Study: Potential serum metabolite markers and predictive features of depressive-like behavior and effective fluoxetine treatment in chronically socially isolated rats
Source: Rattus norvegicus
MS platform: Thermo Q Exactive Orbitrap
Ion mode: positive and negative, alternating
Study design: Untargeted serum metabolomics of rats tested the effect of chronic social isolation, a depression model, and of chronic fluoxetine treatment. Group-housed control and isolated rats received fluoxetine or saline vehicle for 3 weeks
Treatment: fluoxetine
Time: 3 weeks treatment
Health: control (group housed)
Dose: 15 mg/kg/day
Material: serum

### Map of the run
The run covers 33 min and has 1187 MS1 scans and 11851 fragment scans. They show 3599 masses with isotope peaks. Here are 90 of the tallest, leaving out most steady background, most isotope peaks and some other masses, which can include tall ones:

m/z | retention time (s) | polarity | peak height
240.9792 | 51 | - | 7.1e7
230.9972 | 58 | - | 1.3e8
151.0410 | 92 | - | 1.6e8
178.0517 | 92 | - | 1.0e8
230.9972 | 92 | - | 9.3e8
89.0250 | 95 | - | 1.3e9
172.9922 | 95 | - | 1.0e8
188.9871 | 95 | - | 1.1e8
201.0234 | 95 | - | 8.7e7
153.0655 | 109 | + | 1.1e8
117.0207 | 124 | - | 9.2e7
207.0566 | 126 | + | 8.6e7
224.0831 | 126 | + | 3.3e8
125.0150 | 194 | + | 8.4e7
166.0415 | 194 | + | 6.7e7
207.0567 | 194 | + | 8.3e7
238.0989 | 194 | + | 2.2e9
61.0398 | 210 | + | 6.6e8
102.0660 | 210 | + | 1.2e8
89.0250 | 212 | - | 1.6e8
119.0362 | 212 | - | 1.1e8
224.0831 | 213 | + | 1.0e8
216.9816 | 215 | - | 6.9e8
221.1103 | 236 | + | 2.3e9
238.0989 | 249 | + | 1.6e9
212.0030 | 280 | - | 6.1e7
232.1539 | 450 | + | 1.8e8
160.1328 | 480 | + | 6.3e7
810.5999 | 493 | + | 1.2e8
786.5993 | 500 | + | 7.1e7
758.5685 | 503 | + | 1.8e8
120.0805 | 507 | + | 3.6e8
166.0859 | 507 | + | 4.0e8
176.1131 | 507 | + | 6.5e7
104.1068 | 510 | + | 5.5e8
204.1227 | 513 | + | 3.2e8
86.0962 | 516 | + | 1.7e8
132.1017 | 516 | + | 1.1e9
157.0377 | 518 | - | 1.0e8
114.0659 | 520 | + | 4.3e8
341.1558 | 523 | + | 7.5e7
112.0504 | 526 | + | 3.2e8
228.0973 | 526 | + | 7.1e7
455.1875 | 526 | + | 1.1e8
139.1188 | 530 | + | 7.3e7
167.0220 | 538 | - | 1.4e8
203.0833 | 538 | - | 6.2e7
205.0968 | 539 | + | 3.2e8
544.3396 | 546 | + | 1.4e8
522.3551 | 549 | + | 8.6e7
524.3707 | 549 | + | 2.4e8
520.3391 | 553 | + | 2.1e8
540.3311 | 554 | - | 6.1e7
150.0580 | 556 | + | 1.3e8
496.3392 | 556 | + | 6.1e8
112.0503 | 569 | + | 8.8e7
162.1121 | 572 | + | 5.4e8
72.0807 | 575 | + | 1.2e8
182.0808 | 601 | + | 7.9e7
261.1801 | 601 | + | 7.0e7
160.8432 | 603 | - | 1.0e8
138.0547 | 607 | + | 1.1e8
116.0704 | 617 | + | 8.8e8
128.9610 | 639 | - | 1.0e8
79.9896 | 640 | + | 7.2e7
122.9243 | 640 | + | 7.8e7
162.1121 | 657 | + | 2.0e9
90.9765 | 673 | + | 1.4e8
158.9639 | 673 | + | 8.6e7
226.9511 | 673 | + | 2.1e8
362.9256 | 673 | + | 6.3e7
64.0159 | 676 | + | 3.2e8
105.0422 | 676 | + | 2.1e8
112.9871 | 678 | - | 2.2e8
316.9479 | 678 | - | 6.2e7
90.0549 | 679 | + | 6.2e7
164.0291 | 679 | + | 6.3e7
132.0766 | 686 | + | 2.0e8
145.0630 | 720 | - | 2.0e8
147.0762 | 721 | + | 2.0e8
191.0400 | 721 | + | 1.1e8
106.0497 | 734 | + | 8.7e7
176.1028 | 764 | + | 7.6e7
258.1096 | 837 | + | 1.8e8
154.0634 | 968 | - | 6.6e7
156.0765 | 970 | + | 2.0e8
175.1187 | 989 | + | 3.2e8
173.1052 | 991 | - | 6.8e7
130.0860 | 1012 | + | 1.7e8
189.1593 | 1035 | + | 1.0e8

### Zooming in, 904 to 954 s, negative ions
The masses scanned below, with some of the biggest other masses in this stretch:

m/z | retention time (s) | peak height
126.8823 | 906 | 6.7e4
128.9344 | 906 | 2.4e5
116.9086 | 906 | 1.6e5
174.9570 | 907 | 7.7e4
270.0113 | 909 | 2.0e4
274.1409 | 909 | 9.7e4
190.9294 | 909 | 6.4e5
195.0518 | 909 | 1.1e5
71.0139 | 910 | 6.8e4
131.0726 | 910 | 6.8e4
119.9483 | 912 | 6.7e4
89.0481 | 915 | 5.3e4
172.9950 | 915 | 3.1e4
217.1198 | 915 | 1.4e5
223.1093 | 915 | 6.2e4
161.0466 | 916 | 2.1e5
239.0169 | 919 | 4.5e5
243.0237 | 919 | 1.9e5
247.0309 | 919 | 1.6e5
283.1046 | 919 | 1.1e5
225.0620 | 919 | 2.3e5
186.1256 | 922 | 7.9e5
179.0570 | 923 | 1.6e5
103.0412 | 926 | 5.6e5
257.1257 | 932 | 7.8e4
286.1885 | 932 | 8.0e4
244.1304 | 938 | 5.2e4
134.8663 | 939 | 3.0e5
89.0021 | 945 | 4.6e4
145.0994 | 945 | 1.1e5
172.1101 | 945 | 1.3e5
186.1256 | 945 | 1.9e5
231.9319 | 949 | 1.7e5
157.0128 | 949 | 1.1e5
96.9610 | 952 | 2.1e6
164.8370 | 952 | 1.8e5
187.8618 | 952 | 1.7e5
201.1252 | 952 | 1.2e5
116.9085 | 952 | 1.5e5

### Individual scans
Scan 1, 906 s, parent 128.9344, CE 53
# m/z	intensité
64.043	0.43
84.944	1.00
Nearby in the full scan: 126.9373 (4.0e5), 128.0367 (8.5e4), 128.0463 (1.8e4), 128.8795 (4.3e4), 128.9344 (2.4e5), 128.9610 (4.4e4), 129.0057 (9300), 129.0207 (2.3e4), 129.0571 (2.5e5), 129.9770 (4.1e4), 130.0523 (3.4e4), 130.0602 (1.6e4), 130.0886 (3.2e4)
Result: Likely inorganic or metal-containing ion. This scan alone may not settle the call. (p = 0.78) The spectrum may be mixed.

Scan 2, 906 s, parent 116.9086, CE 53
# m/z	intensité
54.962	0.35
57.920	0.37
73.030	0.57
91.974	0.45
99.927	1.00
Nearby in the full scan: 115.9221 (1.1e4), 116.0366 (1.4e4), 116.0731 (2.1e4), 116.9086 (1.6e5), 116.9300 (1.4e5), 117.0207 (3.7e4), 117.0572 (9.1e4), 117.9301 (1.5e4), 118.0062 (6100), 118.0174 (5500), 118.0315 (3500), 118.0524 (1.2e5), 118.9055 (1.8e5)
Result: Likely inorganic or metal-containing ion. (p = 0.65) The spectrum may be mixed.

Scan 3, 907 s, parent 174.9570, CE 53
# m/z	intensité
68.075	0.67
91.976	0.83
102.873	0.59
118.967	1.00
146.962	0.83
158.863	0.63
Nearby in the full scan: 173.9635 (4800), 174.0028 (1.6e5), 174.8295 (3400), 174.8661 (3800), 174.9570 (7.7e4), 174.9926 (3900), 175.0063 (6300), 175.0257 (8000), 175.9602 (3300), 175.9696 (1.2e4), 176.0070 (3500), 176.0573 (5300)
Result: Likely inorganic or metal-containing ion. (p = 0.65)

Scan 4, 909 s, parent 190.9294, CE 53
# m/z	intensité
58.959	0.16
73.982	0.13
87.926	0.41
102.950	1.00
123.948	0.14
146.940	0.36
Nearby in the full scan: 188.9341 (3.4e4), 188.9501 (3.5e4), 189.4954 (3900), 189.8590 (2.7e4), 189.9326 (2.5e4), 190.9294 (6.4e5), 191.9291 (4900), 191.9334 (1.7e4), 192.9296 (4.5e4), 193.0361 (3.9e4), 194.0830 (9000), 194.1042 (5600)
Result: Likely inorganic or metal-containing ion. (p = 0.80)

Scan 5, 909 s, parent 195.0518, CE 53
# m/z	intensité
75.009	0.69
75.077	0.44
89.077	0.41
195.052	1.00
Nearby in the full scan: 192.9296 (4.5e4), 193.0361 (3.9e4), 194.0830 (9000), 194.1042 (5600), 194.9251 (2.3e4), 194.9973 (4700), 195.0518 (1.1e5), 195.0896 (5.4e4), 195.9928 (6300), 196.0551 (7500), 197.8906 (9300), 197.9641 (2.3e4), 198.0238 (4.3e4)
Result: Ion formula probably C7H7N4O3-.

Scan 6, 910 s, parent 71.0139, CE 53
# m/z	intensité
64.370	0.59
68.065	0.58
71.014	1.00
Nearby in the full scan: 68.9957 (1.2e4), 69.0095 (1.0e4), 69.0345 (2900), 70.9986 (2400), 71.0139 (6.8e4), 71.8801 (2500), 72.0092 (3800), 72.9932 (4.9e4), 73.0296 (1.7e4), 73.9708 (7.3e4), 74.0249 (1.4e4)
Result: Ion formula probably C3H3O2-. This ion alone may not settle the call. Much of the strong signal is not assigned to this ion.

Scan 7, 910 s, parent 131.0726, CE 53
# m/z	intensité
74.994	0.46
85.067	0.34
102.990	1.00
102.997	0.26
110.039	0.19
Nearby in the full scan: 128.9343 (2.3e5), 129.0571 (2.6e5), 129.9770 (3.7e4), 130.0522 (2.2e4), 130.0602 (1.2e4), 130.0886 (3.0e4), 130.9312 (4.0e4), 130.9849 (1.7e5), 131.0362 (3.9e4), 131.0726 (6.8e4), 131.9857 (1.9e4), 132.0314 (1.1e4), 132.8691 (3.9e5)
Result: Losses from the precursor: CH2O2 to 85.067. No formula scored well. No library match. The spectrum may be mixed.

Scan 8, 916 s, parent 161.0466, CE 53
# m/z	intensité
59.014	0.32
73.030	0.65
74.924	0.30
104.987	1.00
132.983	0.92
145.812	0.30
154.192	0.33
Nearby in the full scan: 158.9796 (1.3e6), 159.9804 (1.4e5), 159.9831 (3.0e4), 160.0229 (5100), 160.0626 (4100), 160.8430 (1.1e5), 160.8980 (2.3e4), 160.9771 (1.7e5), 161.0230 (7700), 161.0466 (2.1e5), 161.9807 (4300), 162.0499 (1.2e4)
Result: Ion formula probably C7H5N4O-. This ion alone may not settle the call. Much of the strong signal is not assigned to this ion. The spectrum may be mixed.

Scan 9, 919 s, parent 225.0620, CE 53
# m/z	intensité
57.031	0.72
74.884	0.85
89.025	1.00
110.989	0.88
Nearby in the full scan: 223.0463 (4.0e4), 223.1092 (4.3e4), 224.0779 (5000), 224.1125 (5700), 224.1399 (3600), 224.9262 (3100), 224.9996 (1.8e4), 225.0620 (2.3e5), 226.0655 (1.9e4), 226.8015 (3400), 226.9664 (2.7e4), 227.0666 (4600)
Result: Ion formula probably C8H9N4O4-. This ion alone may not settle the call. Much of the strong signal is not assigned to this ion.

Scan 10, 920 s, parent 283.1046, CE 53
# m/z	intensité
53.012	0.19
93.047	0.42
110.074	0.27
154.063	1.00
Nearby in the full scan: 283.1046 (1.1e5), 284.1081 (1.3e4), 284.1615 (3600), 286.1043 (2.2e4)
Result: Ion formula probably C11H15N4O5-. (p = 0.73).
Fragment ions:
m/z 93.047 C5H5N2- (C6H10N2O5 lost)
m/z 110.074 C5H8N3- (C6H7NO5 lost)
m/z 154.063 C6H8N3O2- (C5H7NO3 lost)
Candidates for C11H16N4O5 [M-H]-, with the chance of each:
gamma-Glu-His, NC(CCC(=O)NC(Cc1cnc[nH]1)C(=O)O)C(=O)O (19%)
other (81%)

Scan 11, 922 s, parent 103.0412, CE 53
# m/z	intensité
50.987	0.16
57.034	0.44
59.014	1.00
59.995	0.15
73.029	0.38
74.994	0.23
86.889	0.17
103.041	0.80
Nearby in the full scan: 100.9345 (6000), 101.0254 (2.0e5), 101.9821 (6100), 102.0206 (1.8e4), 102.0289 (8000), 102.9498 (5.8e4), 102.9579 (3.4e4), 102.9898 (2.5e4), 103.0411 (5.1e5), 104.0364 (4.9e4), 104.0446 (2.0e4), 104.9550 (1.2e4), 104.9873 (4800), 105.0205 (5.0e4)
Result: No formula scored well. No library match.

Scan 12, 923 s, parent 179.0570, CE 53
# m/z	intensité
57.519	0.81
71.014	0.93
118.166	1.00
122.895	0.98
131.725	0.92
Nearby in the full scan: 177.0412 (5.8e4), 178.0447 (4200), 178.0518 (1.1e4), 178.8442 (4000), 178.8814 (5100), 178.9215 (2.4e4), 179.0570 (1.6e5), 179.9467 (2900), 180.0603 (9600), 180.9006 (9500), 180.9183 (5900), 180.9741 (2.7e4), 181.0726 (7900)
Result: Ion formula probably C7H7N4O2-. This scan alone may not settle the call. Much of the strong signal is not assigned to this ion.

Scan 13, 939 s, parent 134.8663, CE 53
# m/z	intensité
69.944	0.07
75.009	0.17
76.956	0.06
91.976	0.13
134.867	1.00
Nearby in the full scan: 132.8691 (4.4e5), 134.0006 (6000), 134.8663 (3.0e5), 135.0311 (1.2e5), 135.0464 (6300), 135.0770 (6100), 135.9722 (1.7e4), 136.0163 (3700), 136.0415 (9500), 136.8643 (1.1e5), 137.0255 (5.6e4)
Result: Likely inorganic or metal-containing ion. (p = 0.65)

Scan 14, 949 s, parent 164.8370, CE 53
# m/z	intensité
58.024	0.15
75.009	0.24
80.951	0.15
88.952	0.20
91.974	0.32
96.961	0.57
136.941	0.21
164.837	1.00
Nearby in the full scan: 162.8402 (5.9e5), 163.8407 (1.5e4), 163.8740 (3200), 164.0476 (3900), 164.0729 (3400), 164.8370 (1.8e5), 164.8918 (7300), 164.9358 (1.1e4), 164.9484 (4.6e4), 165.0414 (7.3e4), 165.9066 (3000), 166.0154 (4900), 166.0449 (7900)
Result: Likely inorganic or metal-containing ion. (p = 0.65)

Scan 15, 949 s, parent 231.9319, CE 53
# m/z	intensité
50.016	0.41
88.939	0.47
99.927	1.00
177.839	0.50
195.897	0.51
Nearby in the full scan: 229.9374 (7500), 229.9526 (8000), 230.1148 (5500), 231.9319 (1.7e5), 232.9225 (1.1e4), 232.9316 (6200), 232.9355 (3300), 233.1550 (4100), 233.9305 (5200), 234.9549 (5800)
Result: Likely inorganic or metal-containing ion. (p = 0.65)

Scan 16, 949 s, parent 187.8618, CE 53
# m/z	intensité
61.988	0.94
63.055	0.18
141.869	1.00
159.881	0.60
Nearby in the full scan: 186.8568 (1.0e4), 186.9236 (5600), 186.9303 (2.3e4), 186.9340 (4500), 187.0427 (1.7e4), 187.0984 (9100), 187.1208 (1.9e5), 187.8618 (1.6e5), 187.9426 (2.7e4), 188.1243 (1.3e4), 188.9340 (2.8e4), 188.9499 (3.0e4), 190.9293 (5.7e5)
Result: Likely inorganic or metal-containing ion. This scan alone may not settle the call. (p = 0.78)

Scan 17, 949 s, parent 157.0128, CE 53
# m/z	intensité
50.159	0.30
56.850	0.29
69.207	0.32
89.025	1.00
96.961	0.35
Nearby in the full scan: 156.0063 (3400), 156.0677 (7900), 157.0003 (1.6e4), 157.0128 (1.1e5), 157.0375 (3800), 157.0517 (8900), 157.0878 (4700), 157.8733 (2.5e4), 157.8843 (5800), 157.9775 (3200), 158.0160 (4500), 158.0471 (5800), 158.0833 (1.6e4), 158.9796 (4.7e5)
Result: Ion formula probably C5H2N4NaO-. This ion alone may not settle the call. Much of the strong signal is not assigned to this ion.

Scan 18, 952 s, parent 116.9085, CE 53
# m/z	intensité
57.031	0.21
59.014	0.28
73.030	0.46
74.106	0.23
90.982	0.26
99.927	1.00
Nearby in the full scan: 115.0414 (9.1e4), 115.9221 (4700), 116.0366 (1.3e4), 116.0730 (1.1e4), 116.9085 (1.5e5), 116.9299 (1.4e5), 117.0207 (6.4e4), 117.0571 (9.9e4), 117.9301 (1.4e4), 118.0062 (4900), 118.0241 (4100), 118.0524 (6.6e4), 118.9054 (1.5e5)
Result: No formula scored well. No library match. The spectrum may be mixed.

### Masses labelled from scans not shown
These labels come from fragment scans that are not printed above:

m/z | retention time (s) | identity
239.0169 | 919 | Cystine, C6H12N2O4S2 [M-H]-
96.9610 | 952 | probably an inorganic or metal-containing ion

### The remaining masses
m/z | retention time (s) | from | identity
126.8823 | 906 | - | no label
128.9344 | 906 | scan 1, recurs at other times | probably an inorganic or metal-containing ion (perhaps background, or a peak's tail)
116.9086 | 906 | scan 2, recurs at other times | probably an inorganic or metal-containing ion (perhaps background, or a peak's tail)
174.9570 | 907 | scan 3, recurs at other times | probably an inorganic or metal-containing ion (perhaps background, or a peak's tail)
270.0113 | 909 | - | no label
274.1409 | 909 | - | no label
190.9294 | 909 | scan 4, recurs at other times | probably an inorganic or metal-containing ion (perhaps background, or a peak's tail)
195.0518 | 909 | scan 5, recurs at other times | tentatively C7H7N4O3- (perhaps background, or a peak's tail)
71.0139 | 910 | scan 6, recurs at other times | tentatively C3H3O2- (the spectrum may be mixed) (perhaps background, or a peak's tail)
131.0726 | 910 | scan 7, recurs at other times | no label (perhaps background, or a peak's tail)
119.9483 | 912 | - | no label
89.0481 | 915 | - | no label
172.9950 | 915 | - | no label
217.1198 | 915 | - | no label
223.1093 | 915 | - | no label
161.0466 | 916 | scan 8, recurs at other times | tentatively C7H5N4O- (the spectrum may be mixed) (perhaps background, or a peak's tail)
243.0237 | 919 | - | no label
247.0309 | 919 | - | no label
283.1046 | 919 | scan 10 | tentatively C11H15N4O5-
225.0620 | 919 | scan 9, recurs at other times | tentatively C8H9N4O4- (the spectrum may be mixed) (perhaps background, or a peak's tail)
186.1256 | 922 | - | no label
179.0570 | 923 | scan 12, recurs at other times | tentatively C7H7N4O2- (the spectrum may be mixed) (perhaps background, or a peak's tail)
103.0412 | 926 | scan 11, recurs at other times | no label (perhaps background, or a peak's tail)
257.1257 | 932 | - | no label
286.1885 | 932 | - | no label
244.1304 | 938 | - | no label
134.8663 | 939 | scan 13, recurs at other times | probably an inorganic or metal-containing ion (perhaps background, or a peak's tail)
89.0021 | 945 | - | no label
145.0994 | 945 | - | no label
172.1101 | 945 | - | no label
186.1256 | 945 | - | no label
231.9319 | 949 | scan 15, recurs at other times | probably an inorganic or metal-containing ion (perhaps background, or a peak's tail)
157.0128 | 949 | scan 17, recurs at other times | tentatively C5H2N4NaO- (the spectrum may be mixed) (perhaps background, or a peak's tail)
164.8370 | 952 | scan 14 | probably an inorganic or metal-containing ion
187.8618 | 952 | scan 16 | probably an inorganic or metal-containing ion
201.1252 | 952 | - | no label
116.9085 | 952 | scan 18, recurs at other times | no label (perhaps background, or a peak's tail)